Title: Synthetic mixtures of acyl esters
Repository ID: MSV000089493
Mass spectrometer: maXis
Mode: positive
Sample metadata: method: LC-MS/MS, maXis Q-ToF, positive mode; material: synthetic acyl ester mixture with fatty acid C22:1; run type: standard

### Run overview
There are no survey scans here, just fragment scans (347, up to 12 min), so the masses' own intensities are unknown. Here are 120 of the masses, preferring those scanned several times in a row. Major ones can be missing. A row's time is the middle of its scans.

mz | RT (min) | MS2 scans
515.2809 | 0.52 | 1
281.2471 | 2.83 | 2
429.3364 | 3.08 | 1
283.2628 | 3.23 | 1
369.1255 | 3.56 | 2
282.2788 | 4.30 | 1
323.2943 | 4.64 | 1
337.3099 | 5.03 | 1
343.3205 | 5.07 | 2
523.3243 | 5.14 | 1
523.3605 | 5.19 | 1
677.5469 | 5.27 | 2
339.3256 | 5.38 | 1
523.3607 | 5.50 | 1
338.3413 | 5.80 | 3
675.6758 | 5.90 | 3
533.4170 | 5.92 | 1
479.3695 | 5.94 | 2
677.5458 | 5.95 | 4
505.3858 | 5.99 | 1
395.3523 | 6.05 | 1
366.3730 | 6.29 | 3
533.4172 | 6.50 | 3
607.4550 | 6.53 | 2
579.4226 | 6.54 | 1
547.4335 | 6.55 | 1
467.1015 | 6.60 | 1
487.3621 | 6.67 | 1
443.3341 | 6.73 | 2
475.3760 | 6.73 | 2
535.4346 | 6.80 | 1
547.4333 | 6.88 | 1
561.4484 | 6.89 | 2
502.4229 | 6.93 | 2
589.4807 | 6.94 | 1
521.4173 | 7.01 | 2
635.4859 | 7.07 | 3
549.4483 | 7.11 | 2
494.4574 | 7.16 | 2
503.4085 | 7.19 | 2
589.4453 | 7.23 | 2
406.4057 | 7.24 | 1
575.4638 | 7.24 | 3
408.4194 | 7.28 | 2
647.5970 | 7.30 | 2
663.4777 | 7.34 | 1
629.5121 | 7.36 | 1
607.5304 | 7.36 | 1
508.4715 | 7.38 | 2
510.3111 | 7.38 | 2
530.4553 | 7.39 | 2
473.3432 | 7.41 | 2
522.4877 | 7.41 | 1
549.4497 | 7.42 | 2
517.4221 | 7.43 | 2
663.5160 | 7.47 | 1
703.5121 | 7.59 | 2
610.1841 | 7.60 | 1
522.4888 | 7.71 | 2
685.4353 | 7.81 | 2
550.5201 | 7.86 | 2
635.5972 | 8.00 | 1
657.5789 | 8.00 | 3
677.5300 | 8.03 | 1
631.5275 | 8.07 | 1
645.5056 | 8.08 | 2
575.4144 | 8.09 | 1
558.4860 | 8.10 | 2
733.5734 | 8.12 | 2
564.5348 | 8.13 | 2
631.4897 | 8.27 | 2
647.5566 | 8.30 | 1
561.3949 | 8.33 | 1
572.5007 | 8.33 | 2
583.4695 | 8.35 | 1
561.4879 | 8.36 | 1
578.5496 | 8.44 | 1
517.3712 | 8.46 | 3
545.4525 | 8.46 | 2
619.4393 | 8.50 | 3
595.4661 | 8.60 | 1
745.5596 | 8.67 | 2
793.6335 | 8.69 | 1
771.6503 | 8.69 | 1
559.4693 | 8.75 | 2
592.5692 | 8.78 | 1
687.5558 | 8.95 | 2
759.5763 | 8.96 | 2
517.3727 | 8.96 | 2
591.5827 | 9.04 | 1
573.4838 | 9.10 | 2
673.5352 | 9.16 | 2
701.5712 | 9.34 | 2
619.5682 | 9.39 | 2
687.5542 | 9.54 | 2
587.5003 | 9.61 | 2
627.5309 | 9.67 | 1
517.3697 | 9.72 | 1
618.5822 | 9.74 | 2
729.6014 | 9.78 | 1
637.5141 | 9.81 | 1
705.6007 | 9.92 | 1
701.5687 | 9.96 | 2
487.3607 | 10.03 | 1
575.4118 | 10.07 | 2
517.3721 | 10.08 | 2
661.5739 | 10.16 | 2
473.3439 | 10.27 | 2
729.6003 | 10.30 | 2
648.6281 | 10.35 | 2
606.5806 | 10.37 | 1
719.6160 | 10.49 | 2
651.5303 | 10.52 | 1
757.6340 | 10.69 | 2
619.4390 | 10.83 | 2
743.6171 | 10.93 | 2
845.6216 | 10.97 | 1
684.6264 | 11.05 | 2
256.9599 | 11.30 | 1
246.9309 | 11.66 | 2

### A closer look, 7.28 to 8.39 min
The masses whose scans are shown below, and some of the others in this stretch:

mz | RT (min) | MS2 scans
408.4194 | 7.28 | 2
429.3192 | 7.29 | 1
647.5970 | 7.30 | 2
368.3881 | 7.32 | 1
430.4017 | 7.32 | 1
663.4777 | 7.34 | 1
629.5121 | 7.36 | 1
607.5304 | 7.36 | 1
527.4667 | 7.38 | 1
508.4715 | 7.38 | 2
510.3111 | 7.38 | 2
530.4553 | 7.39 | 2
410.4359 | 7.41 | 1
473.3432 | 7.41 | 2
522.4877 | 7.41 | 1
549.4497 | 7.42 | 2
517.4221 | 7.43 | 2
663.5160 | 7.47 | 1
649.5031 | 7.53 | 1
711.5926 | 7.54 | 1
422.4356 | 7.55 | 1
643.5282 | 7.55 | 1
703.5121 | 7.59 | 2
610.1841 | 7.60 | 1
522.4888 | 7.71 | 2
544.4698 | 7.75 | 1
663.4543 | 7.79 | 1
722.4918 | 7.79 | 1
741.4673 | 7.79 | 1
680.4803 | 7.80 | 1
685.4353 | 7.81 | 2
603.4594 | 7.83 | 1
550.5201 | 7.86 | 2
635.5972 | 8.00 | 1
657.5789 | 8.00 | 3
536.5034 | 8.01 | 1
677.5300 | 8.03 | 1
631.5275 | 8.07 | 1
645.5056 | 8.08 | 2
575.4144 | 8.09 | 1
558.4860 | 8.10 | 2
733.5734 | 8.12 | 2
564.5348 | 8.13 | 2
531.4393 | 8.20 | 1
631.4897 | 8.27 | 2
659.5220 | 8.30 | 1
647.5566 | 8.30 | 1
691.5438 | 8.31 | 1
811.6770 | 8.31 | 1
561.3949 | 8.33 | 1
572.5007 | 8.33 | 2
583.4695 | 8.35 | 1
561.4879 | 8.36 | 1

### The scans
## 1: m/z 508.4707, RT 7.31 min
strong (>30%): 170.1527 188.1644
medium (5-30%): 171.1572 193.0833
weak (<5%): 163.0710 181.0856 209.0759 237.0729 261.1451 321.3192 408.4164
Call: Tentative composition C32H62NO3+. This scan alone may not settle the call. Confidence 0.85.
Peaks: 188.1644 C10H22NO2+; 170.1527 C10H20NO+

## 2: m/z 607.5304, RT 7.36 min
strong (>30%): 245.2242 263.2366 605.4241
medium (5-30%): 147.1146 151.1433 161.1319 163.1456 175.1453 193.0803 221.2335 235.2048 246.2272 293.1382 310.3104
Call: Tentative composition C38H71O5+. Much of the strong signal is not assigned to this ion.

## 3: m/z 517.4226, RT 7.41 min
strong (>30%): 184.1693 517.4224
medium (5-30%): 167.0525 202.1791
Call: Tentative composition C31H58NaO4+. Another ion of the same compound would help confirm this.

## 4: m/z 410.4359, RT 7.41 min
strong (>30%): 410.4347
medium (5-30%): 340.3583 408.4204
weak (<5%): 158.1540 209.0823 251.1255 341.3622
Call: Likely formula C27H55NO ([M+H]+, ion C27H56NO+). Confidence 0.86.
Peaks: 410.4347 C27H56NO+ (precursor); 340.3583 C22H46NO+; 158.1540 C9H20NO+
Possible structures for C27H55NO [M+H]+ (probability): N-[(2R)-2-methylbutyl]docosanamide, CCCCCCCCCCCCCCCCCCCCCC(=O)NCC(C)CC: 14%; N-pentyldocosanamide, CCCCCCCCCCCCCCCCCCCCCC(=O)NCCCCC: 8%; CCCCCCCCCCCCCCCCCCCCCC(=O)NCCC(C)C (in silico): 4%; other: 74%

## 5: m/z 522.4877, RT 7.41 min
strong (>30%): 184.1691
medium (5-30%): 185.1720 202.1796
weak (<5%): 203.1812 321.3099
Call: A weak lead: Cer 33:2;O2, C33H63NO3, [M+H]+. Confidence 0.58.
Peaks: 202.1796 C11H24NO2+; 184.1691 C11H22NO+

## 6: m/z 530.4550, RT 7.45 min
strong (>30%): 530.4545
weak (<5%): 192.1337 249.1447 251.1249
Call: Composition C32H61NNaO3+; not identified further. Another ion of the same compound would help confirm this.

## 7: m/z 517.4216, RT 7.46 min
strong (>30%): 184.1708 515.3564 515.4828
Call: Tentative composition C31H58NaO4+. Another ion of the same compound would help confirm this.

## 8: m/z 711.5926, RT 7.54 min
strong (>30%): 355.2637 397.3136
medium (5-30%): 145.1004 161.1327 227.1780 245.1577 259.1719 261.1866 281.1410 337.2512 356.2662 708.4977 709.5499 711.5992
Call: Tentative composition C46H79O5+. Another ion of the same compound would help confirm this. Confidence 0.82.
Peaks: 711.5992 C46H79O5+ (precursor); 355.2637 C24H35O2+; 337.2512 C24H33O+; 227.1780 C17H23+; 161.1327 C12H17+; 145.1004 C11H13+

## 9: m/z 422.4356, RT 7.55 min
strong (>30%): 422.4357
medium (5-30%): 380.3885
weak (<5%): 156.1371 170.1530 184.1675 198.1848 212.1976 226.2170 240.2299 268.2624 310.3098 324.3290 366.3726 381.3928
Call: A weak lead: FA 23:1 amide of isoamylamine, C28H55NO, [M+H]+. Confidence 0.62.
Peaks: 422.4357 C28H56NO+ (precursor); 380.3885 C25H50NO+; 366.3726 C24H48NO+; 310.3098 C20H40NO+; 268.2624 C17H34NO+; 226.2170 C14H28NO+; 198.1848 C12H24NO+; 170.1530 C10H20NO+; 156.1371 C9H18NO+

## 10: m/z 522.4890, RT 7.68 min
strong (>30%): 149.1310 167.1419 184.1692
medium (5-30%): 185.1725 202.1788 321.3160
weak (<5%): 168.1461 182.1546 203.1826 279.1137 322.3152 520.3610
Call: Likely formula C33H63NO3 ([M+H]+, ion C33H64NO3+). Confidence 0.79.
Peaks: 321.3160 C22H41O+; 202.1788 C11H24NO2+; 184.1692 C11H22NO+; 182.1546 C11H20NO+; 167.1419 C11H19O+

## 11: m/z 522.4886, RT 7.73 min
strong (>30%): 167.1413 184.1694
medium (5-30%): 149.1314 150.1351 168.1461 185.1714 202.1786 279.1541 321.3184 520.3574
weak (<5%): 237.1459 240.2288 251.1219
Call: Likely formula C33H63NO3 ([M+H]+, ion C33H64NO3+). Confidence 0.79.
Peaks: 184.1694 C11H22NO+; 149.1314 C11H17+

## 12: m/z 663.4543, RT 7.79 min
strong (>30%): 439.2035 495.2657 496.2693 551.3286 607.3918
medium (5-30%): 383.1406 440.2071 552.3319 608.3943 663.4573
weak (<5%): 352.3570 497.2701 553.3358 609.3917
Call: Putatively Tris(2,4-di-tert-butylphenyl)phosphate (C42H63O4P, [M+H]+): CC(C)(C)c1cc(C(C)(C)C)ccc1OP(=O)(Oc1ccc(C(C)(C)C)cc1C(C)(C)C)Oc1ccc(C(C)(C)C)cc1C(C)(C)C. Compound class: Organic acids and derivatives > Organic phosphoric acids and derivatives.
Peaks: 663.4573 C42H64O4P+ (precursor); 607.3918 C38H56O4P+; 551.3286 C34H48O4P+; 495.2657 C30H40O4P+; 439.2035 C26H32O4P+; 383.1406 C22H24O4P+

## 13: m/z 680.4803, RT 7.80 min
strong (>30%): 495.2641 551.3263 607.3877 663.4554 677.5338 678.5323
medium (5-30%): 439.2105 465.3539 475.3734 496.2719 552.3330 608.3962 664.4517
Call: Comes out with scan 12, and the two masses fit one molecule, C42H63O4P, as [M+H]+ there and [M+NH4]+ here. The ion is then C42H67NO4P+.
Peaks: 663.4554 C42H64O4P+; 608.3962 C38H57O4P+•; 607.3877 C38H56O4P+; 552.3330 C34H49O4P+•; 551.3263 C34H48O4P+; 496.2719 C30H41O4P+•; 495.2641 C30H40O4P+

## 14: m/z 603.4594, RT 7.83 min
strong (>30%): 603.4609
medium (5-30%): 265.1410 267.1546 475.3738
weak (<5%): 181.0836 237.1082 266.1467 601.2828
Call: Tentative composition C35H64NaO6+. This scan alone may not settle the call. Confidence 0.71.
Peaks: 603.4609 C35H64NaO6+ (precursor); 475.3738 C28H52NaO4+; 265.1410 C13H22NaO4+; 237.1082 C11H18NaO4+; 181.0836 C8H14NaO3+

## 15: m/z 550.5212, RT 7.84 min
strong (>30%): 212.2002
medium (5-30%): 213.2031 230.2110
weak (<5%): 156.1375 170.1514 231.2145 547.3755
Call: Tentative composition C35H68NO3+. Confidence 0.73.
Peaks: 230.2110 C13H28NO2+; 212.2002 C13H26NO+

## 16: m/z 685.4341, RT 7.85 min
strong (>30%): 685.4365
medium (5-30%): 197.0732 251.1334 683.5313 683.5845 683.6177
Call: Elutes with scan 12, and the two masses fit one molecule, C42H63O4P, as [M+H]+ there and [M+Na]+ here. That would make the ion C42H63NaO4P+.

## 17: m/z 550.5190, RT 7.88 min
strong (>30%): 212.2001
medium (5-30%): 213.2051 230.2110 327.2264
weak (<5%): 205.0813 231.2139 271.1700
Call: Likely formula C35H67NO3 ([M+H]+, ion C35H68NO3+). Confidence 0.73.
Peaks: 230.2110 C13H28NO2+; 212.2001 C13H26NO+

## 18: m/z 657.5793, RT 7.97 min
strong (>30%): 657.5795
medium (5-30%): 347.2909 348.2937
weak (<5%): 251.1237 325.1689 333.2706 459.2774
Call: Tentatively 2-[(Z)-heptadec-10-enoyl]oxytetracosanoic acid, CCCCCCC=CCCCCCCCCC(=O)OC(CCCCCCCCCCCCCCCCCCCCCC)C(=O)O or a related isomer (C41H78O4, [M+Na]+). Confidence 0.51. Likely class: Fatty Acyls. Another ion of the same compound would help confirm this.
Peaks: 657.5795 C41H78NaO4+ (precursor); 347.2909 C21H40NaO2+; 251.1237 C12H20NaO4+

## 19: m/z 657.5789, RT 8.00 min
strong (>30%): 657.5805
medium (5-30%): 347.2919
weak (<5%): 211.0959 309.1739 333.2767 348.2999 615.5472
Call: Tentatively 2-[(Z)-heptadec-10-enoyl]oxytetracosanoic acid, CCCCCCC=CCCCCCCCCC(=O)OC(CCCCCCCCCCCCCCCCCCCCCC)C(=O)O or a related isomer (C41H78O4, [M+Na]+). Another ion of the same compound would help confirm this. Confidence 0.51.
Peaks: 657.5805 C41H78NaO4+ (precursor); 347.2919 C21H40NaO2+

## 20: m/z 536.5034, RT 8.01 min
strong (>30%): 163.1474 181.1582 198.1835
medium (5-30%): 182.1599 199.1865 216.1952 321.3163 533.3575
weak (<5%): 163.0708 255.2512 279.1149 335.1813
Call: Tentative composition C34H66NO3+.

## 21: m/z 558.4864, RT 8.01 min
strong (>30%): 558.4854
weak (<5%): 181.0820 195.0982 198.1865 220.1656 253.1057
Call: Tentative composition C34H65NNaO3+. Another ion of the same compound would help confirm this.

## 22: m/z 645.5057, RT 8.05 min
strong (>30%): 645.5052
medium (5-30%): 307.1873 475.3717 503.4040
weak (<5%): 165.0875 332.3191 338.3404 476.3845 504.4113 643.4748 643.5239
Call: Tentative composition C38H70NaO6+. This scan alone may not settle the call. Confidence 0.78.
Peaks: 645.5052 C38H70NaO6+ (precursor); 503.4040 C30H56NaO4+; 307.1873 C16H28NaO4+; 165.0875 C8H14NaO2+

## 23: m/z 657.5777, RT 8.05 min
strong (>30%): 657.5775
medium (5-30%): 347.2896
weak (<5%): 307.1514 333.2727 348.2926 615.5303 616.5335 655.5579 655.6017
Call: Composition C41H78NaO4+; not identified further. Another ion of the same compound would help confirm this.

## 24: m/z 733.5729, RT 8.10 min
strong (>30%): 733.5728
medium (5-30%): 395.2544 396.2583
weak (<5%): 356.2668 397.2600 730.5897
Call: Tentative composition C43H77N2O7+. Confidence 0.50.
Peaks: 733.5728 C43H77N2O7+ (precursor); 395.2544 C21H35N2O5+
Possible structures for C43H76N2O7 [M+H]+ (probability): CCCC=CCC=CC(CCCCCCC(=O)NCC(=O)NC(CO)C(=O)O)OC(=O)CCCCCCCCCCCC=CCCCCCCCC: 27%; other: 73%

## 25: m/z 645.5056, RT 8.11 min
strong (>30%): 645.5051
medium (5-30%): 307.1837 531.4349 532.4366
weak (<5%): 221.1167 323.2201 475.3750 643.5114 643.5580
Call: Tentative composition C38H70NaO6+. This scan alone may not settle the call.

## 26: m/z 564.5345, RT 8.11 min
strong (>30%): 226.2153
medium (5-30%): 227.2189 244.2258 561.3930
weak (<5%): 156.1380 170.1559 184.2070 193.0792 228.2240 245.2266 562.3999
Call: Likely formula C36H69NO3 ([M+H]+, ion C36H70NO3+). Confidence 0.79.
Peaks: 244.2258 C14H30NO2+; 226.2153 C14H28NO+
Possible structures for C36H69NO3 [M+H]+ (probability): CCCCCCCCC=CCCCCCCCCCCCC(=O)NCCCCCCCCCCCCCC(=O)O (in silico): 7%; CCCCCCCCC=CCCCCCCCCCCCC(=O)OCCCCCCCCC(=O)NCCCCC (in silico): 3%; other: 90%

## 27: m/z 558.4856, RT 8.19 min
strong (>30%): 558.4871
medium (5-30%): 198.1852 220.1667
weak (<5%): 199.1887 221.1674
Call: A weak lead: Cer 34:2;O2, C34H65NO3, [M+Na]+. Confidence 0.53.
Peaks: 558.4871 C34H65NNaO3+ (precursor); 220.1667 C12H23NNaO+; 198.1852 C12H24NO+

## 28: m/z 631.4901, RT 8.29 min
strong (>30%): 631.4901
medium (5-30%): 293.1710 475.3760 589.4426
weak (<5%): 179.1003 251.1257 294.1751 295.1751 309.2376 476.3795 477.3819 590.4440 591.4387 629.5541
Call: Tentative composition C39H67O6+. This scan alone may not settle the call.

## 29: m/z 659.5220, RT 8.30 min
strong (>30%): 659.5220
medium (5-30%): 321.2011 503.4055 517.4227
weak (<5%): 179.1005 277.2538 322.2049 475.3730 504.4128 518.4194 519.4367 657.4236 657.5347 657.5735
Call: Tentative composition C39H72NaO6+. This scan alone may not settle the call. Confidence 0.71.
Peaks: 659.5220 C39H72NaO6+ (precursor); 519.4367 C31H60NaO4+; 503.4055 C30H56NaO4+; 475.3730 C28H52NaO4+

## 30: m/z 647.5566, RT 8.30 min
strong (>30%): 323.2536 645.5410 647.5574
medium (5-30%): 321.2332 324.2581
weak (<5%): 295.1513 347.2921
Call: Formula candidates: C38H80O3PS+ 0.12.

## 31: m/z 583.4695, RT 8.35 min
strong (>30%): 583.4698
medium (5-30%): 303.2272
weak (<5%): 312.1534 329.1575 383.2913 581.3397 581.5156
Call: Tentative composition C36H64NaO4+.

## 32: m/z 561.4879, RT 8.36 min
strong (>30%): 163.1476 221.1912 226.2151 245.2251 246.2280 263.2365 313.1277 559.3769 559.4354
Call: Composition C36H65O4+; not identified further.

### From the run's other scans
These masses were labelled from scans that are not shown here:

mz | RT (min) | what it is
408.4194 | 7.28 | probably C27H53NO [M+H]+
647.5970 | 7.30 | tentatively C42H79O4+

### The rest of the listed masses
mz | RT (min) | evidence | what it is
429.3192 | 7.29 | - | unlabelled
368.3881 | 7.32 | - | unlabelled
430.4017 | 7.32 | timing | probably [M+Na]+ of the molecule that gives 408.4194 (C27H53NO)
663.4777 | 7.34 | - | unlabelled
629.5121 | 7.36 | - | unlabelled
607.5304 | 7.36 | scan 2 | tentatively C38H71O5+ (the spectrum may be mixed)
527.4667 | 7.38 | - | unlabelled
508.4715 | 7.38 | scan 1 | tentatively C32H62NO3+
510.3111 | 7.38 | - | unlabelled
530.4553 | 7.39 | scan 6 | probably C32H61NNaO3+
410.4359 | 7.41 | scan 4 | probably C27H55NO [M+H]+
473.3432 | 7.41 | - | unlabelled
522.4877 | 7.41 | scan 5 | tentatively Cer 33:2;O2, C33H63NO3 [M+H]+
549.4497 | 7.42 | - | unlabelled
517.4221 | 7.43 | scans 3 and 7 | tentatively C31H58NaO4+
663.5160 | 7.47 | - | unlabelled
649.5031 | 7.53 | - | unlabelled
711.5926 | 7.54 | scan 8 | tentatively C46H79O5+
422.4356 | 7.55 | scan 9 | tentatively FA 23:1 amide of isoamylamine, C28H55NO [M+H]+
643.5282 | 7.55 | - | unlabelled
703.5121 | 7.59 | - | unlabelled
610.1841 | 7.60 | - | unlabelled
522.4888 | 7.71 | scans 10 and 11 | probably C33H63NO3 [M+H]+
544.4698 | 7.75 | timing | probably [M+Na]+ of the molecule that gives 522.4888 (C33H63NO3)
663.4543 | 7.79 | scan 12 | putatively Tris(2,4-di-tert-butylphenyl)phosphate, C42H63O4P [M+H]+, usually a lab contaminant
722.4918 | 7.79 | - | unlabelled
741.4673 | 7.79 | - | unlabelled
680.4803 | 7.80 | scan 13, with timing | probably [M+NH4]+ of the molecule that gives 663.4543 (putatively Tris(2,4-di-tert-butylphenyl)phosphate), usually a lab contaminant
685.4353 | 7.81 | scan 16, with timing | probably [M+Na]+ of the molecule that gives 663.4543 (putatively Tris(2,4-di-tert-butylphenyl)phosphate), usually a lab contaminant
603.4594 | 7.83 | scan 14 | tentatively C35H64NaO6+
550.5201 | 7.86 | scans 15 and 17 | probably C35H67NO3 [M+H]+
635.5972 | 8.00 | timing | probably [M+H]+ of the molecule that gives 657.5789 (C41H78O4)
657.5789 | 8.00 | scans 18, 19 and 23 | tentatively 2-[(Z)-heptadec-10-enoyl]oxytetracosanoic acid or an isomer, C41H78O4 [M+Na]+
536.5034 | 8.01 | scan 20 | tentatively C34H66NO3+
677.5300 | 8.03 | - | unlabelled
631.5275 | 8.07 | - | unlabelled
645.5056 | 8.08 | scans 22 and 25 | tentatively C38H70NaO6+
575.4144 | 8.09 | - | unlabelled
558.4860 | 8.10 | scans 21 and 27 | tentatively Cer 34:2;O2, C34H65NO3 [M+Na]+
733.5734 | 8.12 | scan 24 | tentatively C43H77N2O7+
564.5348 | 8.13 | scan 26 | probably C36H69NO3 [M+H]+
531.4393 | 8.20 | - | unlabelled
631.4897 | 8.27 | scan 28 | tentatively C39H67O6+
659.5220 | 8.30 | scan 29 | tentatively C39H72NaO6+
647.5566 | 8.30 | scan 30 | unlabelled
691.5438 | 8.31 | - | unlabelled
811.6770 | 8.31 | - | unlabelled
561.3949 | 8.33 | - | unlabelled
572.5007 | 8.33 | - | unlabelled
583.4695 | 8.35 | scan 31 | tentatively C36H64NaO4+
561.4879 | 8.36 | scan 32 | probably C36H65O4+

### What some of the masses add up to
- At 7.28 min, 2 masses probably come from one molecule, C27H53NO: 408.4194 [M+H]+ and 430.4017 [M+Na]+.
- At 7.71 min, 2 masses probably come from one molecule, C33H63NO3: 522.4888 [M+H]+ and 544.4698 [M+Na]+.
- At 7.79 min, 3 masses probably come from one molecule, putatively Tris(2,4-di-tert-butylphenyl)phosphate (C42H63O4P), usually a lab contaminant: 663.4543 [M+H]+, 685.4353 [M+Na]+ and 680.4803 [M+NH4]+.
- At 8.00 min, 2 masses probably come from one molecule, tentatively 2-[(Z)-heptadec-10-enoyl]oxytetracosanoic acid or an isomer (C41H78O4): 657.5789 [M+Na]+ and 635.5972 [M+H]+.